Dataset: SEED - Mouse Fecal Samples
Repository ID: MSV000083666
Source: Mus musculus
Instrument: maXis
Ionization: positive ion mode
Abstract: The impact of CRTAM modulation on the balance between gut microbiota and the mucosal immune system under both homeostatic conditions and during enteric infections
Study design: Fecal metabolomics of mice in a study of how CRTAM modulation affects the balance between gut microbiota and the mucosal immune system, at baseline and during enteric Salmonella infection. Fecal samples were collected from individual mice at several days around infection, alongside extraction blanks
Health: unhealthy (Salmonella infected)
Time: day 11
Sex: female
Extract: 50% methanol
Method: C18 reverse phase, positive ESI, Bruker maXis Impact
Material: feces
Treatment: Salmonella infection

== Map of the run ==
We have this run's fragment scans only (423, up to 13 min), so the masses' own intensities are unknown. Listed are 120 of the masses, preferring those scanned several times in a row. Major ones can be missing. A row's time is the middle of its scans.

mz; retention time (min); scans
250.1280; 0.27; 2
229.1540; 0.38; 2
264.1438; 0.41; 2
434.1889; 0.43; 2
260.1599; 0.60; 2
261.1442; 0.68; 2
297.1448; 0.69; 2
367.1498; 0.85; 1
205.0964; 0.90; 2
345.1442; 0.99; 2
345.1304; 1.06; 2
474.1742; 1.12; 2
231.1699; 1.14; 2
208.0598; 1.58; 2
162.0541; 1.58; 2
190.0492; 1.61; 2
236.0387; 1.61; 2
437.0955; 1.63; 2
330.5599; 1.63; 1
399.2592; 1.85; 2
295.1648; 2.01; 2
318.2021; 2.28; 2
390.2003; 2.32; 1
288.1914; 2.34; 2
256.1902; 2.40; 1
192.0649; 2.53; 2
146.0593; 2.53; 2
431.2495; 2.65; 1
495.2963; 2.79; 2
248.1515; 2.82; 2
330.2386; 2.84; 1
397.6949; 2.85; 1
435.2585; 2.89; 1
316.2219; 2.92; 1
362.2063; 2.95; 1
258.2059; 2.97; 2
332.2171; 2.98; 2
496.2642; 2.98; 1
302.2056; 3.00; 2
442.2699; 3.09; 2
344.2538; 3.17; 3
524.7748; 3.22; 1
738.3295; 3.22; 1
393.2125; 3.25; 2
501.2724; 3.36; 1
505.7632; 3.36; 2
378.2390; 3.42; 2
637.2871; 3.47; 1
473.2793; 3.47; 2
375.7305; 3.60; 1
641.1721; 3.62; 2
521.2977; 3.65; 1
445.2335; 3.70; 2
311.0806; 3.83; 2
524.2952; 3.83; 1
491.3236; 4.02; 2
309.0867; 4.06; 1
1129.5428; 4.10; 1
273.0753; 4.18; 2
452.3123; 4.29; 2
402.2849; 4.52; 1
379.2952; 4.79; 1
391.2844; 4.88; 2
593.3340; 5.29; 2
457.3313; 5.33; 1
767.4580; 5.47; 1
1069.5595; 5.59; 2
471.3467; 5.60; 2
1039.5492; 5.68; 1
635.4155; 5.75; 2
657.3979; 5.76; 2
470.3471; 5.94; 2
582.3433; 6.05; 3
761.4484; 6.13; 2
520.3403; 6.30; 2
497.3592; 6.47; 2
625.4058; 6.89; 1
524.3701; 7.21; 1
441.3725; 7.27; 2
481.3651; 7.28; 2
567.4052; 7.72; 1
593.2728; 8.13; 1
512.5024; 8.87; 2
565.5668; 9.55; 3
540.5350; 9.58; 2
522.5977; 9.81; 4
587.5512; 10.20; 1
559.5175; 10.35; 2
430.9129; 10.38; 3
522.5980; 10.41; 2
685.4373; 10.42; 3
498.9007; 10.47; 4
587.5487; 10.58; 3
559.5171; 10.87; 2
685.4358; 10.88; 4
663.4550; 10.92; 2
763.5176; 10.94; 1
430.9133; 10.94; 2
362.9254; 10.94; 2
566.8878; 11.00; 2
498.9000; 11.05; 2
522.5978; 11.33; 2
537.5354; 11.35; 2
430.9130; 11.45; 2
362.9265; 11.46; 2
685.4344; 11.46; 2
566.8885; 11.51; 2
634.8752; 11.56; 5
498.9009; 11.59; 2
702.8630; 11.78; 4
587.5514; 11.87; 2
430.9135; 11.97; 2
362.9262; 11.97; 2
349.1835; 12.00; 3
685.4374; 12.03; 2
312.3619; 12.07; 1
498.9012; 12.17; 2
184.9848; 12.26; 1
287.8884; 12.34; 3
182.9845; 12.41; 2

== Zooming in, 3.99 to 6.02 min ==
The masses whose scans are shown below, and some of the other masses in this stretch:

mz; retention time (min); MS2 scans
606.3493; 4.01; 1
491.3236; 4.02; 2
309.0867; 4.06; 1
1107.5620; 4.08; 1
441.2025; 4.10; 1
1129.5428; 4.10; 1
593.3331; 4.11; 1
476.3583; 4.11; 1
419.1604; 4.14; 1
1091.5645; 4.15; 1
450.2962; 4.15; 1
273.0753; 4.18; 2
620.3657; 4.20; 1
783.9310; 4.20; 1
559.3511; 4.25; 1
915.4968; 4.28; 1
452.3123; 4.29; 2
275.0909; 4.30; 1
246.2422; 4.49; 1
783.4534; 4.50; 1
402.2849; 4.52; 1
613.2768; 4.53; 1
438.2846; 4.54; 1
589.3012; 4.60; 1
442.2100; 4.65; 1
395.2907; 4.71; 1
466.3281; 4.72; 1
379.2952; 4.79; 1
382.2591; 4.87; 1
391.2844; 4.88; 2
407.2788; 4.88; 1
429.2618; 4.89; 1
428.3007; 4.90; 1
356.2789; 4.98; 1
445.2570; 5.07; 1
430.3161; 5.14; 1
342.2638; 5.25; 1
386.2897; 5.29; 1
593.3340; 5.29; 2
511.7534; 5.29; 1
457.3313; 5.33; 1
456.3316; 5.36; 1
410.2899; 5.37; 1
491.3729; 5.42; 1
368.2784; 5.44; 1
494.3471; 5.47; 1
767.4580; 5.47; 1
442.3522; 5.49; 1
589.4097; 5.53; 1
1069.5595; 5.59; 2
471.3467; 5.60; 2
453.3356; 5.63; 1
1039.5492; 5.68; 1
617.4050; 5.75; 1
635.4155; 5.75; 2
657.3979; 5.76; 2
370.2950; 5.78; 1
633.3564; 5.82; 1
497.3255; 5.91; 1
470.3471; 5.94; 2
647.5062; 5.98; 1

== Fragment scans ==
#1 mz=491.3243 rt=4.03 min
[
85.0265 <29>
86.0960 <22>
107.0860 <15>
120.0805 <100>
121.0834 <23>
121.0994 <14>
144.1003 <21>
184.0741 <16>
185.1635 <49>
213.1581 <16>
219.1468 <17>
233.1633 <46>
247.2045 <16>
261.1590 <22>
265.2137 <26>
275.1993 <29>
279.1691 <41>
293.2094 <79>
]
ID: C26H43N4O5+; most likely C26H42N4O5 as [M+H]+. No structure assigned. (p = 0.84).
Peak formulas, by exact mass:
- 293.2094 C18H29O3+
- 279.1691 C15H23N2O3+
- 275.1993 C18H27O2+
- 261.1590 C15H21N2O2+
- 247.2045 C17H27O+
- 233.1633 C14H21N2O+
- 213.1581 C11H21N2O2+
- 185.1635 C10H21N2O+
- 144.1003 C7H14NO2+
- 120.0805 C8H10N+
- 86.0960 C5H12N+

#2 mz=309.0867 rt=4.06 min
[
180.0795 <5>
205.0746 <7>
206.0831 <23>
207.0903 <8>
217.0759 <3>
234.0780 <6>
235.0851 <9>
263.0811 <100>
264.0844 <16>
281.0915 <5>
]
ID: Likely Flazin, O=C(O)c1cc2c([nH]c3ccccc32)c(-c2ccc(CO)o2)n1 (C17H12N2O4, [M+H]+). (p = 0.81).
Ranked candidates for C17H12N2O4 [M+H]+:
- Flazin, O=C(O)c1cc2c([nH]c3ccccc32)c(-c2ccc(CO)o2)n1 (81%)
- something else (19%)
Peak formulas, by exact mass:
- 281.0915 C16H13N2O3+ (loss of CO)
- 263.0811 C16H11N2O2+ (loss of CH2O2)
- 235.0851 C15H11N2O+ (loss of C2H2O3)
- 207.0903 C14H11N2+
- 206.0831 C14H10N2+•
- 205.0746 C14H9N2+
- 180.0795 C13H10N+

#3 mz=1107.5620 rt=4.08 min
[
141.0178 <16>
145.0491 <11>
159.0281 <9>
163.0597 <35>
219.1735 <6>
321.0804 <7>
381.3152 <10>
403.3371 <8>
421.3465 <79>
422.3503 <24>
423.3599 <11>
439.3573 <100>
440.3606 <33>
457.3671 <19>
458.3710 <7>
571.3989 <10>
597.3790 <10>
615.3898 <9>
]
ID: [M+H]+ of C53H86O24; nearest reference CC1(C)CC2C3=CCC4C5(C)CCC(OC6OC(C(=O)O)C(O)C(O)C6OC6OC(CO)C(O)C(O)C6O)C(C)(CO)C5CCC4(C)C3(C)CCC2(C)C(OC2OCC(O)C(OC3OC(CO)C(O)C(O)C3O)C2O)C1O, or a close isomer.
Peak formulas, by exact mass:
- 615.3898 C29H59O13+
- 457.3671 C30H49O3+
- 439.3573 C30H47O2+
- 423.3599 C30H47O+
- 421.3465 C30H45O+
- 381.3152 C27H41O+
- 321.0804 C12H17O10+
- 219.1735 C15H23O+
- 163.0597 C6H11O5+
- 159.0281 C6H7O5+
- 145.0491 C6H9O4+
- 141.0178 C6H5O4+

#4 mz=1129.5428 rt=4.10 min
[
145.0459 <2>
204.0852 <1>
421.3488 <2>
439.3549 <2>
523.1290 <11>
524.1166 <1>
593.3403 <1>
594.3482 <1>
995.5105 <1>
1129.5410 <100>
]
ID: Comes out with scan 3, and together they fit one molecule, C53H86O24, as [M+H]+ there and [M+Na]+ here. The ion is then C53H86NaO24+.

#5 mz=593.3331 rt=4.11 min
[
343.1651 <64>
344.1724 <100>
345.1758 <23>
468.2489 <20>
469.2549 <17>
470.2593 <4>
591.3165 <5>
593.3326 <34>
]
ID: C33H45N4O6+; most likely C33H44N4O6 as [M+H]+. No structure assigned. (p = 0.88).
Ranked candidates for C33H44N4O6 [M+H]+:
- CCC1=C(C)C(=O)NC1CC1=NC(=Cc2[nH]c(CC3NC(=O)C(CC)C3C)c(C)c2CCC(=O)O)C(CCC(=O)O)=C1C (in silico) (12%)
- CCC=C(C)C(Cc1[nH]c(C=C2N=C(CC3NC(=O)C(C)=C3CC)C(C)=C2CCC(=O)O)c(CCC(=O)O)c1C)NC=O (4%)
- something else (84%)
Peak formulas, by exact mass:
- 593.3326 C33H45N4O6+ precursor
- 469.2549 C28H37O6+
- 344.1724 C22H22N3O+
- 343.1651 C19H23N2O4+

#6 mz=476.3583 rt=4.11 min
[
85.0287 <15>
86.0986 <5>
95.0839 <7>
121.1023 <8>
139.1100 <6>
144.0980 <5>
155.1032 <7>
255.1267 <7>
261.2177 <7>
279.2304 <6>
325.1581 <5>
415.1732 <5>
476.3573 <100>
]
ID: Best ion formula, uncertain: C25H50NO7+. A better scan would help confirm this.

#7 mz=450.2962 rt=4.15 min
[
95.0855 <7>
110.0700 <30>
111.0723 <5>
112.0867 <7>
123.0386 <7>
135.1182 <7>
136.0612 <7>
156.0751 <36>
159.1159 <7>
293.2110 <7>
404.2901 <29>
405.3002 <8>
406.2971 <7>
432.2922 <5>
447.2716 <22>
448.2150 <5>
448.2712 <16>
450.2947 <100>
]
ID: C24H40N3O5+; most likely C24H39N3O5 as [M+H]+. No structure assigned. A better scan would help confirm this. (p = 0.80).
Peak formulas, by exact mass:
- 450.2947 C24H40N3O5+ precursor
- 404.2901 C23H38N3O3+ (loss of CH2O2)
- 293.2110 C18H29O3+
- 159.1159 C12H15+
- 156.0751 C6H10N3O2+
- 123.0386 C2H7N2O4+
- 112.0867 C5H10N3+
- 110.0700 C5H8N3+
- 95.0855 C7H11+

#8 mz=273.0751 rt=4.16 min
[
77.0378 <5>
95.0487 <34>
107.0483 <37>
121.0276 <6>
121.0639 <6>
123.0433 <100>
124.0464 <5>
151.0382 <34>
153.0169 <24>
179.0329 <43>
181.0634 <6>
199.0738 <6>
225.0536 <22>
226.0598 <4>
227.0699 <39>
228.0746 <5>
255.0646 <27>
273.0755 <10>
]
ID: Tentatively BIDD:ER0071, O=C1c2c(O)cc(O)cc2OCC1c1ccc(O)cc1 (C15H12O5, [M+H]+). (p = 0.52). Class: Isoflavonoids.
Ranked candidates for C15H12O5 [M+H]+:
- BIDD:ER0071, O=C1c2c(O)cc(O)cc2OCC1c1ccc(O)cc1 (52%)
- 6-Hydroxydihydrodaidzein, O=C1c2cc(O)c(O)cc2OCC1c1ccc(O)cc1 (18%)
- 8-Hydroxydihydrodaidzein, O=C1c2ccc(O)c(O)c2OCC1c1ccc(O)cc1 (5%)
- 7,8-dihydroxy-3-(4-hydroxyphenyl)-3,4-dihydrochromen-2-one, O=C1Oc2c(ccc(O)c2O)CC1c1ccc(O)cc1 (4%)
- something else (21%)
Peak formulas, by exact mass:
- 273.0755 C15H13O5+ precursor
- 255.0646 C15H11O4+ (loss of H2O)
- 227.0699 C14H11O3+ (loss of CH2O2)
- 225.0536 C14H9O3+ (loss of CH4O2)
- 199.0738 C13H11O2+ (loss of C2H2O3)
- 181.0634 C13H9O+ (loss of C2H4O4)
- 179.0329 C9H7O4+ (loss of C6H6O)
- 153.0169 C7H5O4+
- 151.0382 C8H7O3+
- 123.0433 C7H7O2+
- 121.0639 C8H9O+
- 121.0276 C7H5O2+
- 107.0483 C7H7O+
- 95.0487 C6H7O+
- 77.0378 C6H5+

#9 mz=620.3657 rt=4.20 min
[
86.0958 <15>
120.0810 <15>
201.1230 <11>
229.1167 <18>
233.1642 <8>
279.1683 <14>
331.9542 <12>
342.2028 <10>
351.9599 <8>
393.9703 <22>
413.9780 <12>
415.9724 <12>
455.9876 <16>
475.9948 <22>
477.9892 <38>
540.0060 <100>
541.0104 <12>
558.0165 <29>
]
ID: C31H50N5O8+; most likely C31H49N5O8 as [M+H]+. No structure assigned. Much of the strong signal is not assigned to this ion.

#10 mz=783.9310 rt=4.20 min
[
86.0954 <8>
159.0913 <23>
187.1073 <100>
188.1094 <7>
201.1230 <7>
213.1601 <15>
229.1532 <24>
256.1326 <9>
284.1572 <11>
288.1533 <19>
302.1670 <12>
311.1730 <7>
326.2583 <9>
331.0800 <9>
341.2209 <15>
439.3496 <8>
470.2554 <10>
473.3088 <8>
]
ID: Small ions: 86.0954 C5H12N+.

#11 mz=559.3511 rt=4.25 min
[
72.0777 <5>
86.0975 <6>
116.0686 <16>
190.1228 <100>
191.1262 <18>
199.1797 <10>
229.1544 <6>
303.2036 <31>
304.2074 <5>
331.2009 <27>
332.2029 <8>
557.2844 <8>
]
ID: C30H47N4O6+; most likely C30H46N4O6 as [M+H]+. No structure assigned. (p = 0.74).
Peak formulas, by exact mass:
- 331.2009 C19H27N2O3+
- 303.2036 C18H27N2O2+
- 229.1544 C11H21N2O3+
- 199.1797 C11H23N2O+
- 190.1228 C12H16NO+

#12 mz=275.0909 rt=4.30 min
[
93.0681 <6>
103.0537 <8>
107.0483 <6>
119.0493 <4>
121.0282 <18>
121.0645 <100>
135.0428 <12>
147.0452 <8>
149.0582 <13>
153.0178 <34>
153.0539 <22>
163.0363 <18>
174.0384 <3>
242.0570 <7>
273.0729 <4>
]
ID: Tentatively 6'-Hydroxy-O-desmethylangolensin, CC(C(=O)c1c(O)cc(O)cc1O)c1ccc(O)cc1 (C15H14O5, [M+H]+). (p = 0.65).
Ranked candidates for C15H14O5 [M+H]+:
- 6'-Hydroxy-O-desmethylangolensin, CC(C(=O)c1c(O)cc(O)cc1O)c1ccc(O)cc1 (65%)
- 5'-Hydroxy-O-desmethylangolensin, CC(C(=O)c1cc(O)c(O)cc1O)c1ccc(O)cc1 (6%)
- something else (29%)
Peak formulas, by exact mass:
- 153.0539 C8H9O3+
- 153.0178 C7H5O4+
- 149.0582 C9H9O2+
- 135.0428 C8H7O2+
- 121.0645 C8H9O+
- 121.0282 C7H5O2+
- 107.0483 C7H7O+
- 103.0537 C8H7+

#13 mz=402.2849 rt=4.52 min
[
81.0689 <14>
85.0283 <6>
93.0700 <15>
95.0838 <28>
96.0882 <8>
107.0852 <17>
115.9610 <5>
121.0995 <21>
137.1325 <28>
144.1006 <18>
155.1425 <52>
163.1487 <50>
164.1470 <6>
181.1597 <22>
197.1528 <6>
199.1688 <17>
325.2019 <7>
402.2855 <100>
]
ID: C21H40NO6+; most likely C21H39NO6 as [M+H]+. No structure assigned. (p = 0.88).
Peak formulas, by exact mass:
- 402.2855 C21H40NO6+ precursor
- 199.1688 C12H23O2+
- 197.1528 C12H21O2+
- 155.1425 C10H19O+
- 144.1006 C7H14NO2+
- 137.1325 C10H17+
- 107.0852 C8H11+
- 93.0700 C7H9+
- 85.0283 C4H5O2+
- 81.0689 C6H9+

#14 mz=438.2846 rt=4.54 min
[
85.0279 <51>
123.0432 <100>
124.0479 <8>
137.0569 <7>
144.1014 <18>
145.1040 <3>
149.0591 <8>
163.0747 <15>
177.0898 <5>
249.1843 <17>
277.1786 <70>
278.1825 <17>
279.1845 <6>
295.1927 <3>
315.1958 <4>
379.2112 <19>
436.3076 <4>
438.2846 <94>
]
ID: [M+H]+ of CAR 17:4;O2, C24H39NO6 (rule-based lipid annotation).
Peak formulas, by exact mass:
- 438.2846 C24H40NO6+ precursor
- 379.2112 C21H31O6+ (loss of C3H9N)
- 277.1786 C17H25O3+
- 249.1843 C16H25O2+
- 177.0898 C11H13O2+
- 163.0747 C10H11O2+
- 149.0591 C9H9O2+
- 144.1014 C7H14NO2+
- 123.0432 C7H7O2+
- 85.0279 C4H5O2+

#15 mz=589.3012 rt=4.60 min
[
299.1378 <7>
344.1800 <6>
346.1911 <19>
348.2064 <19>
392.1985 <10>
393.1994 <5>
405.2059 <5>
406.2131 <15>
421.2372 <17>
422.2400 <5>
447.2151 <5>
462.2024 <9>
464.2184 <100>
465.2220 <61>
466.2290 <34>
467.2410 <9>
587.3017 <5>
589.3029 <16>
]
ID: C33H41N4O6+; most likely C33H40N4O6 as [M+H]+. No structure assigned. (p = 0.86). Class: Tetrapyrroles and derivatives.
Ranked candidates for C33H40N4O6 [M+H]+:
- CC=C1C(=CC2=NC(=Cc3[nH]c(CC4NC(=O)C(CC)=C4C)c(C)c3CCC(=O)O)C(CCC(=O)O)=C2C)NC(=O)C1C (in silico) (13%)
- something else (87%)
Peak formulas, by exact mass:
- 589.3029 C33H41N4O6+ precursor
- 466.2290 C26H32N3O5+
- 465.2220 C26H31N3O5+•
- 447.2151 C28H31O5+
- 405.2059 C26H29O4+
- 393.1994 C20H29N2O6+
- 392.1985 C28H26NO+
- 348.2064 C22H26N3O+
- 344.1800 C15H26N3O6+
- 299.1378 C17H19N2O3+

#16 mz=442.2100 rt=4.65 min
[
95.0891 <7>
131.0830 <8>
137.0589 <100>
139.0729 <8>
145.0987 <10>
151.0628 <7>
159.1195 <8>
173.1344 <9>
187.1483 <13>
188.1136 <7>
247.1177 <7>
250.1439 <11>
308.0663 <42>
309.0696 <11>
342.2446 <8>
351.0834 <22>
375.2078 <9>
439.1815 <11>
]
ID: Unknown.

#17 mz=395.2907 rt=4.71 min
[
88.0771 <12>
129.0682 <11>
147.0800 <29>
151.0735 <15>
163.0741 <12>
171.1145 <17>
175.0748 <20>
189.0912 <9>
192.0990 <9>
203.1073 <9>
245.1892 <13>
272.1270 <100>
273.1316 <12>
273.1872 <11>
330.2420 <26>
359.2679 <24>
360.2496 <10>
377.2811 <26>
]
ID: Losses from the precursor: 2 H2O to 359.2679.

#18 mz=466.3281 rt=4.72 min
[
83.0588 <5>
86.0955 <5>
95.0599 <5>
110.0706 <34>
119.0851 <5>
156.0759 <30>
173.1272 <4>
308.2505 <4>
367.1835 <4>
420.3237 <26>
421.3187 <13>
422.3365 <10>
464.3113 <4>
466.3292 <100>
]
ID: Losses from the precursor: CO2 to 422.3365. Small ions: 156.0759 C6H10N3O2+, 119.0851 C9H11+, 110.0706 C5H8N3+, 95.0599 C5H7N2+, 86.0955 C5H12N+. Commonly read as 110.0706 (histidine immonium), though other structures fit.

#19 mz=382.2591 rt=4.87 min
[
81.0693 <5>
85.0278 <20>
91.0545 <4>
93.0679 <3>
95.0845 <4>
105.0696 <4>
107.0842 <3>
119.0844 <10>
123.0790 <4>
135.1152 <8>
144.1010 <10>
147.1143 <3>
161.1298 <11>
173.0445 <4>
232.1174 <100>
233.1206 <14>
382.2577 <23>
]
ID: C21H36NO5+; most likely C21H35NO5 as [M+H]+. No structure assigned. (p = 0.76).
Peak formulas, by exact mass:
- 382.2577 C21H36NO5+ precursor
- 232.1174 C10H18NO5+
- 144.1010 C7H14NO2+
- 135.1152 C10H15+
- 123.0790 C8H11O+
- 119.0844 C9H11+
- 95.0845 C7H11+
- 85.0278 C4H5O2+
- 81.0693 C6H9+

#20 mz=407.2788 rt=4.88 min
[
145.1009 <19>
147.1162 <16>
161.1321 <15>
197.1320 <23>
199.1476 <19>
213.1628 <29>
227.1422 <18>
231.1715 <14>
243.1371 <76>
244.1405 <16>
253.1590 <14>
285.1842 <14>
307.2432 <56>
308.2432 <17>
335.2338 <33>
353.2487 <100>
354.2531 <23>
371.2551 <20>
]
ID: Likely 3-alpha-7-beta-12-keto, CC(CCC(=O)O)C1CCC2C3C(O)CC4CC(O)CCC4(C)C3CC(=O)C12C (C24H38O5, [M+H]+).

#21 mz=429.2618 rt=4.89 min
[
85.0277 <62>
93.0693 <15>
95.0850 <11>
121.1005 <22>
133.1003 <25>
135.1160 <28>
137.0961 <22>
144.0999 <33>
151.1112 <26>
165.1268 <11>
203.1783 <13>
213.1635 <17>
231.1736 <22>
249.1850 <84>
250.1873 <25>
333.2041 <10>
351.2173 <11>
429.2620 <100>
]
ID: Comes out with scan 20, and the two masses fit one molecule, C24H38O5, as [M+H]+ there and [M+Na]+ here. So this ion is probably C24H38NaO5+.
Ranked candidates for C24H38O5 [M+Na]+:
- 3-alpha-7-beta-12-keto, CC(CCC(=O)O)C1CCC2C3C(O)CC4CC(O)CCC4(C)C3CC(=O)C12C (14%)
- something else (86%)
Peak formulas, by exact mass:
- 429.2620 C24H38NaO5+ precursor
- 333.2041 C20H29O4+ (loss of C4H9NaO)
- 249.1850 C16H25O2+
- 231.1736 C16H23O+
- 213.1635 C16H21+
- 203.1783 C15H23+
- 165.1268 C11H17O+
- 151.1112 C10H15O+
- 137.0961 C9H13O+
- 135.1160 C10H15+
- 133.1003 C10H13+
- 121.1005 C9H13+
- 95.0850 C7H11+
- 93.0693 C7H9+
- 85.0277 C4H5O2+

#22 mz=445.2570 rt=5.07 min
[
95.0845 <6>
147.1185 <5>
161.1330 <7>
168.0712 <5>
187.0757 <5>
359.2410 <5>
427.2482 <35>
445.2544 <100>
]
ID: Ion formula C24H38NaO6+; adduct and structure open. A better scan would help confirm this.

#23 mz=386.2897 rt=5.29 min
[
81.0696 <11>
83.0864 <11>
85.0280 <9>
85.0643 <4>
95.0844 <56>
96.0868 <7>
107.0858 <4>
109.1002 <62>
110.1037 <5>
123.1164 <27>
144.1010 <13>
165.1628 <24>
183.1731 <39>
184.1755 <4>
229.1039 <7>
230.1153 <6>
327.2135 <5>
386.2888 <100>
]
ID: C21H40NO5+; most likely C21H39NO5 as [M+H]+. No structure assigned. (p = 0.84).
Peak formulas, by exact mass:
- 386.2888 C21H40NO5+ precursor
- 327.2135 C18H31O5+ (loss of C3H9N)
- 183.1731 C12H23O+
- 165.1628 C12H21+
- 144.1010 C7H14NO2+
- 123.1164 C9H15+
- 109.1002 C8H13+
- 107.0858 C8H11+
- 95.0844 C7H11+
- 85.0643 C5H9O+
- 85.0280 C4H5O2+
- 81.0696 C6H9+

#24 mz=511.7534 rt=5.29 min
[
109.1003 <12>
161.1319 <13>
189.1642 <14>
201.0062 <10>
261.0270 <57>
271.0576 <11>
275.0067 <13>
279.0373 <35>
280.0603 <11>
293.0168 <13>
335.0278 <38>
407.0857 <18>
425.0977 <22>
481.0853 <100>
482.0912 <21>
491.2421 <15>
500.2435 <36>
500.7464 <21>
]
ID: Small ions: 161.1319 C12H17+, 109.1003 C8H13+.

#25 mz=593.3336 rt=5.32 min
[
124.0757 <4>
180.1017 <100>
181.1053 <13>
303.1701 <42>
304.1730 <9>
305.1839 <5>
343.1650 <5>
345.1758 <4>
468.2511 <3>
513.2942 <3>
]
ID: Tentatively Urobilinogen, CCC1=C(C)C(Cc2[nH]c(Cc3[nH]c(CC4NC(=O)C(C)=C4CC)c(C)c3CCC(=O)O)c(CCC(=O)O)c2C)NC1=O (C33H44N4O6, [M+H]+). (p = 0.65).
Ranked candidates for C33H44N4O6 [M+H]+:
- Urobilinogen, CCC1=C(C)C(Cc2[nH]c(Cc3[nH]c(CC4NC(=O)C(C)=C4CC)c(C)c3CCC(=O)O)c(CCC(=O)O)c2C)NC1=O (65%)
- CCC1=C(C)C(Cc2[nH]c(Cc3[nH]c(CC4NC(=O)C(CC)=C4C)c(C)c3CCC(=O)O)c(CCC(=O)O)c2C)NC1=O (6%)
- something else (29%)
Peak formulas, by exact mass:
- 343.1650 C19H23N2O4+
- 305.1839 C17H25N2O3+
- 303.1701 C17H23N2O3+
- 180.1017 C10H14NO2+

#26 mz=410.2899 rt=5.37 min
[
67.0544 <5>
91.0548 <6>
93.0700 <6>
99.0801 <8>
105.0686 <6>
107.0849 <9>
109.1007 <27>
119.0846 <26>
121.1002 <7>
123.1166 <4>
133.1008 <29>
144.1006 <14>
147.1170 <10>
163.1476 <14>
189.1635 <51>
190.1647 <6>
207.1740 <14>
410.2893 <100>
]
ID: C23H40NO5+; most likely C23H39NO5 as [M+H]+. No structure assigned. (p = 0.83).
Peak formulas, by exact mass:
- 410.2893 C23H40NO5+ precursor
- 207.1740 C14H23O+
- 189.1635 C14H21+
- 163.1476 C12H19+
- 147.1170 C11H15+
- 144.1006 C7H14NO2+
- 133.1008 C10H13+
- 123.1166 C9H15+
- 121.1002 C9H13+
- 119.0846 C9H11+
- 109.1007 C8H13+
- 107.0849 C8H11+
- 105.0686 C8H9+
- 99.0801 C6H11O+
- 93.0700 C7H9+
- 67.0544 C5H7+

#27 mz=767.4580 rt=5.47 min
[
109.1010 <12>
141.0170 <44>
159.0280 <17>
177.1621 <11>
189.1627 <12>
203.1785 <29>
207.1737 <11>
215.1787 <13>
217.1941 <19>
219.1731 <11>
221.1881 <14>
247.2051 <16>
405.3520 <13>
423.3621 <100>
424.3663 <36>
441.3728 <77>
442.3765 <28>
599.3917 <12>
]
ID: Likely Soyasaponin IV, CC1(C)CC(O)C2(C)CCC3(C)C(=CCC4C5(C)CCC(OC6OC(C(=O)O)C(O)C(O)C6OC6OCC(O)C(O)C6O)C(C)(CO)C5CCC43C)C2C1 or a close isomer (C41H66O13, [M+H]+). (p = 0.85).
Ranked candidates for C41H66O13 [M+H]+:
- Soyasaponin IV, CC1(C)CC(O)C2(C)CCC3(C)C(=CCC4C5(C)CCC(OC6OC(C(=O)O)C(O)C(O)C6OC6OCC(O)C(O)C6O)C(C)(CO)C5CCC43C)C2C1 (31%)
- CC1(C)CC(O)C2(C)CCC3(C)C(=CCC4C5(C)CCC(OC6OC(C(=O)O)C(O)C(O)C6OC6OC(CO)C(O)C6O)C(C)(CO)C5CCC43C)C2C1 (5%)
- something else (64%)
Peak formulas, by exact mass:
- 599.3917 C36H55O7+
- 441.3728 C30H49O2+
- 423.3621 C30H47O+
- 405.3520 C30H45+
- 247.2051 C17H27O+
- 221.1881 C15H25O+
- 219.1731 C15H23O+
- 217.1941 C16H25+
- 215.1787 C16H23+
- 207.1737 C14H23O+
- 203.1785 C15H23+
- 189.1627 C14H21+
- 177.1621 C13H21+
- 159.0280 C6H7O5+
- 141.0170 C6H5O4+
- 109.1010 C8H13+

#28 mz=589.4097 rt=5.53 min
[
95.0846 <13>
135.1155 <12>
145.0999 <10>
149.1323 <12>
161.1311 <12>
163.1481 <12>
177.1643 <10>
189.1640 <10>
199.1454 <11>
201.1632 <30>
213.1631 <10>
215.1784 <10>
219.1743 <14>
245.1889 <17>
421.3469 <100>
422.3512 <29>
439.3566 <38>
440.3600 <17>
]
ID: C35H57O7+; most likely C35H56O7 as [M+H]+. No structure assigned. (p = 0.78).
Peak formulas, by exact mass:
- 439.3566 C30H47O2+
- 421.3469 C30H45O+
- 245.1889 C17H25O+
- 219.1743 C15H23O+
- 215.1784 C16H23+
- 213.1631 C16H21+
- 201.1632 C15H21+
- 163.1481 C12H19+
- 161.1311 C12H17+
- 149.1323 C11H17+
- 145.0999 C11H13+
- 135.1155 C10H15+
- 95.0846 C7H11+

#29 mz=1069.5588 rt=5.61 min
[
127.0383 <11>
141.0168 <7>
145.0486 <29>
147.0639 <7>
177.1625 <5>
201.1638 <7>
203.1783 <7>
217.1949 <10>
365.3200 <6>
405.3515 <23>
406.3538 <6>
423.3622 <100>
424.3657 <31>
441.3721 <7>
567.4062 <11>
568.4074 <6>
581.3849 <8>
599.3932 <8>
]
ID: Likely Soyasaponin bg, CC1=C(O)C(=O)CC(OC2CC(C)(C)CC3C4=CCC5C6(C)CCC(OC7OC(C(=O)O)C(O)C(O)C7OC7OC(CO)C(O)C(O)C7OC7OC(C)C(O)C(O)C7O)C(C)(CO)C6CCC5(C)C4(C)CCC23C)O1 or a close isomer (C54H84O21, [M+H]+). (p = 0.72).
Peak formulas, by exact mass:
- 599.3932 C36H55O7+
- 441.3721 C30H49O2+
- 423.3622 C30H47O+
- 405.3515 C30H45+
- 365.3200 C27H41+
- 217.1949 C16H25+
- 203.1783 C15H23+
- 201.1638 C15H21+
- 177.1625 C13H21+
- 147.0639 C6H11O4+
- 145.0486 C6H9O4+
- 141.0168 C6H5O4+
- 127.0383 C6H7O3+

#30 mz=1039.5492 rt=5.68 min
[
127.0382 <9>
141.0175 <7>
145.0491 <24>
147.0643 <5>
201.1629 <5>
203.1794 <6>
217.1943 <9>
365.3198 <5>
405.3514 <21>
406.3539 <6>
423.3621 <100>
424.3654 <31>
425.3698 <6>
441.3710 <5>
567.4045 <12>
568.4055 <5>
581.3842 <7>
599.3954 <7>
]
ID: Likely 3-Rha(1-2)Ara(1-2)GluA-22-DDMP Soyasaponenol B (NMR), CC1=C(O)C(=O)CC(OC2CC(C)(C)CC3C4=CCC5C6(C)CCC(OC7OC(C(=O)O)C(O)C(O)C7OC7OCC(O)C(O)C7OC7OC(C)C(O)C(O)C7O)C(C)(CO)C6CCC5(C)C4(C)CCC23C)O1 or a close isomer (C53H82O20, [M+H]+). (p = 0.80).
Peak formulas, by exact mass:
- 599.3954 C29H59O12+
- 441.3710 C30H49O2+
- 423.3621 C30H47O+
- 405.3514 C30H45+
- 365.3198 C27H41+
- 217.1943 C16H25+
- 203.1794 C15H23+
- 201.1629 C15H21+
- 147.0643 C6H11O4+
- 145.0491 C6H9O4+
- 141.0175 C6H5O4+
- 127.0382 C6H7O3+

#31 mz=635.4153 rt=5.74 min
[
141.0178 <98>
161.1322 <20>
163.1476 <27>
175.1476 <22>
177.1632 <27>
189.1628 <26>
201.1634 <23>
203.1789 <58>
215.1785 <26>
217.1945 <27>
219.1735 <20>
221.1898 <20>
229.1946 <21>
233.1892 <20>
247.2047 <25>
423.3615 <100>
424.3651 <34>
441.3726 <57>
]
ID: C36H59O9+; most likely C36H58O9 as [M+H]+. No structure assigned. (p = 0.87).
Ranked candidates for C36H58O9 [M+H]+:
- soyasapogenol B 3-O-beta-glucuronide, CC1(C)CC(O)C2(C)CCC3(C)C(=CCC4C5(C)CCC(OC6OC(C(=O)O)C(O)C(O)C6O)C(C)(CO)C5CCC43C)C2C1 (17%)
- something else (83%)
Peak formulas, by exact mass:
- 441.3726 C30H49O2+
- 423.3615 C30H47O+
- 247.2047 C17H27O+
- 233.1892 C16H25O+
- 229.1946 C17H25+
- 221.1898 C15H25O+
- 219.1735 C15H23O+
- 217.1945 C16H25+
- 215.1785 C16H23+
- 203.1789 C15H23+
- 201.1634 C15H21+
- 189.1628 C14H21+
- 177.1632 C13H21+
- 175.1476 C13H19+
- 163.1476 C12H19+
- 161.1322 C12H17+
- 141.0178 C6H5O4+

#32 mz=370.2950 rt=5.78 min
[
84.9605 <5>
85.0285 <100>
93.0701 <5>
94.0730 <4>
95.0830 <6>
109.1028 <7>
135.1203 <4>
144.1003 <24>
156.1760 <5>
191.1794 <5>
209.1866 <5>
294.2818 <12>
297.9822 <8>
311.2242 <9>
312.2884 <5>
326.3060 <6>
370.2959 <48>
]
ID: A weak lead: CAR 14:1, C21H40NO4, [M]+. A better scan would help confirm this. (p = 0.56).
Peak formulas, by exact mass:
- 370.2959 C21H40NO4+ precursor
- 312.2884 C19H38NO2+ (loss of C2H2O2)
- 191.1794 C14H23+
- 144.1003 C7H14NO2+
- 93.0701 C7H9+
- 85.0285 C4H5O2+

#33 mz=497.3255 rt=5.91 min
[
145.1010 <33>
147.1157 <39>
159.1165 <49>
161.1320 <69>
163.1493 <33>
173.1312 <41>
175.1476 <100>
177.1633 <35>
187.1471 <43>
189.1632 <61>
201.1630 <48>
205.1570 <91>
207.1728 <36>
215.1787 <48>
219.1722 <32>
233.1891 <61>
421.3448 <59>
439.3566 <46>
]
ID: Formula candidates: C31H45O5+ 0.70. Under C31H45O5+: assigned ions: 233.1891 C16H25O+, 219.1722 C15H23O+, 215.1787 C16H23+, 207.1728 C14H23O+, 205.1570 C14H21O+, 201.1630 C15H21+, 189.1632 C14H21+, 187.1471 C14H19+, 177.1633 C13H21+, 175.1476 C13H19+, 173.1312 C13H17+, 161.1320 C12H17+, 159.1165 C12H15+, 147.1157 C11H15+, 145.1010 C11H13+.

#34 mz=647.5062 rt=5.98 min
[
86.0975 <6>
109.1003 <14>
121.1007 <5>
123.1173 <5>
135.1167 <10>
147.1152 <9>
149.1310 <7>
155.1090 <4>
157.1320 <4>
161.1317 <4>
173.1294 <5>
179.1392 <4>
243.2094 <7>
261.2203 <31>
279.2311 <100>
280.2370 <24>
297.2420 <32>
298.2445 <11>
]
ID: Best ion formula, uncertain: C36H71O9+. (p = 0.57).
Peak formulas, by exact mass:
- 297.2420 C18H33O3+
- 279.2311 C18H31O2+
- 261.2203 C18H29O+
- 243.2094 C18H27+
- 161.1317 C12H17+
- 149.1310 C11H17+
- 147.1152 C11H15+
- 135.1167 C10H15+
- 121.1007 C9H13+
- 109.1003 C8H13+

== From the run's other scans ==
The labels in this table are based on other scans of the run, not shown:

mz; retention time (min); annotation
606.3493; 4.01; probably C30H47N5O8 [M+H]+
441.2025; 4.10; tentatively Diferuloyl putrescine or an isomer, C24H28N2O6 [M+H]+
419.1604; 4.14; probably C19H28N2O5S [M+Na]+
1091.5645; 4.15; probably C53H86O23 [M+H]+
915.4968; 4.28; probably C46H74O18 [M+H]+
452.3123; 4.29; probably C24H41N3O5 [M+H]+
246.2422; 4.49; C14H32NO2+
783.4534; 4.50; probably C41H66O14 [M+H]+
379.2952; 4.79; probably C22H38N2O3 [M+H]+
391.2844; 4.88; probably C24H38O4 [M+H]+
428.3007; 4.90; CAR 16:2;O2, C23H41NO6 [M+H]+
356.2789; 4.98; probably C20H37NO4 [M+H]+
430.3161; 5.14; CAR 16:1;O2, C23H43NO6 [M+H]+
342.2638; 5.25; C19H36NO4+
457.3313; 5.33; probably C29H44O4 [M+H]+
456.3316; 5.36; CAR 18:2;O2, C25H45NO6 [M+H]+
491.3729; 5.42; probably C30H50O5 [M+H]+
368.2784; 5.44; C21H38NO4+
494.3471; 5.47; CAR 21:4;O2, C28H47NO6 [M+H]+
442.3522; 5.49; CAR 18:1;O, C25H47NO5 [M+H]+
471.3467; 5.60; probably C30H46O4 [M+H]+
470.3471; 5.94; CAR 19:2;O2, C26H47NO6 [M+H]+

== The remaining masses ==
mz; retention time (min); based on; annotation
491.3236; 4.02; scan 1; probably C26H42N4O5 [M+H]+
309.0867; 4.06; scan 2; likely Flazin, C17H12N2O4 [M+H]+
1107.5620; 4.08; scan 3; tentatively CC1(C)CC2C3=CCC4C5(C)CCC(OC6OC(C(=O)O)C(O)C(O)C6OC6OC(CO)C(O)C(O)C6O)C(C)(CO)C5CCC4(C)C3(C)CCC2(C)C(OC2OCC(O)C(OC3OC(CO)C(O)C(O)C3O)C2O)C1O or an isomer, C53H86O24 [M+H]+
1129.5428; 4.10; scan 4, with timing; probably [M+Na]+ of the molecule that gives 1107.5620 (C53H86O24)
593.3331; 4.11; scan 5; probably C33H44N4O6 [M+H]+
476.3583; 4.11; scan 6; tentatively C25H50NO7+
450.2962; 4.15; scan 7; probably C24H39N3O5 [M+H]+
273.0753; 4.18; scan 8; tentatively BIDD:ER0071, C15H12O5 [M+H]+
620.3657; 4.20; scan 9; probably C31H49N5O8 [M+H]+ (the spectrum may be mixed)
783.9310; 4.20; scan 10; no label
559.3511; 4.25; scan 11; probably C30H46N4O6 [M+H]+
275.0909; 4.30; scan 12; tentatively 6'-Hydroxy-O-desmethylangolensin, C15H14O5 [M+H]+
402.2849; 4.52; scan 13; probably C21H39NO6 [M+H]+
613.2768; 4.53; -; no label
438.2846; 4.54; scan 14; CAR 17:4;O2, C24H39NO6 [M+H]+
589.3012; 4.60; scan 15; probably C33H40N4O6 [M+H]+
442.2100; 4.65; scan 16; no label
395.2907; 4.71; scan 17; no label
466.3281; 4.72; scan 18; no label
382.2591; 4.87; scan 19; probably C21H35NO5 [M+H]+
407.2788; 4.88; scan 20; likely 3-alpha-7-beta-12-keto, C24H38O5 [M+H]+
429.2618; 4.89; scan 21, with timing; probably [M+Na]+ of the molecule that gives 407.2788 (likely 3-alpha-7-beta-12-keto)
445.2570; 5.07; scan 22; probably C24H38NaO6+
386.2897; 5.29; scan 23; probably C21H39NO5 [M+H]+
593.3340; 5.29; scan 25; tentatively Urobilinogen, C33H44N4O6 [M+H]+
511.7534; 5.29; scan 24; no label
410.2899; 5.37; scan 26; probably C23H39NO5 [M+H]+
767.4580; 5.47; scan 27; likely Soyasaponin IV or an isomer, C41H66O13 [M+H]+
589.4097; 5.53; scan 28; probably C35H56O7 [M+H]+
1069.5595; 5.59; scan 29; likely Soyasaponin bg or an isomer, C54H84O21 [M+H]+
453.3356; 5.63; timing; probably [M+H-H2O]+ of the molecule that gives 471.3467 (C30H46O4)
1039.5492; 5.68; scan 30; likely 3-Rha(1-2)Ara(1-2)GluA-22-DDMP Soyasaponenol B (NMR) or an isomer, C53H82O20 [M+H]+
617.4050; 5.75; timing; probably [M+H-H2O]+ of the molecule that gives 635.4155 (C36H58O9)
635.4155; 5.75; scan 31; probably C36H58O9 [M+H]+
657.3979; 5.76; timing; probably [M+Na]+ of the molecule that gives 635.4155 (C36H58O9)
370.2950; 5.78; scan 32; tentatively CAR 14:1, C21H40NO4 [M]+
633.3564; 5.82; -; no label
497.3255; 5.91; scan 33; no label
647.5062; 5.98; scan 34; tentatively C36H71O9+

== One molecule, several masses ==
- At 4.08 min, 2 masses probably come from one molecule, tentatively CC1(C)CC2C3=CCC4C5(C)CCC(OC6OC(C(=O)O)C(O)C(O)C6OC6OC(CO)C(O)C(O)C6O)C(C)(CO)C5CCC4(C)C3(C)CCC2(C)C(OC2OCC(O)C(OC3OC(CO)C(O)C(O)C3O)C2O)C1O or an isomer (C53H86O24): 1107.5620 [M+H]+ and 1129.5428 [M+Na]+.
- At 4.88 min, 2 masses probably come from one molecule, likely 3-alpha-7-beta-12-keto (C24H38O5): 407.2788 [M+H]+ and 429.2618 [M+Na]+.
- At 5.60 min, 2 masses probably come from one molecule, C30H46O4: 471.3467 [M+H]+ and 453.3356 [M+H-H2O]+.
- At 5.75 min, 3 masses probably come from one molecule, C36H58O9: 635.4155 [M+H]+, 657.3979 [M+Na]+ and 617.4050 [M+H-H2O]+.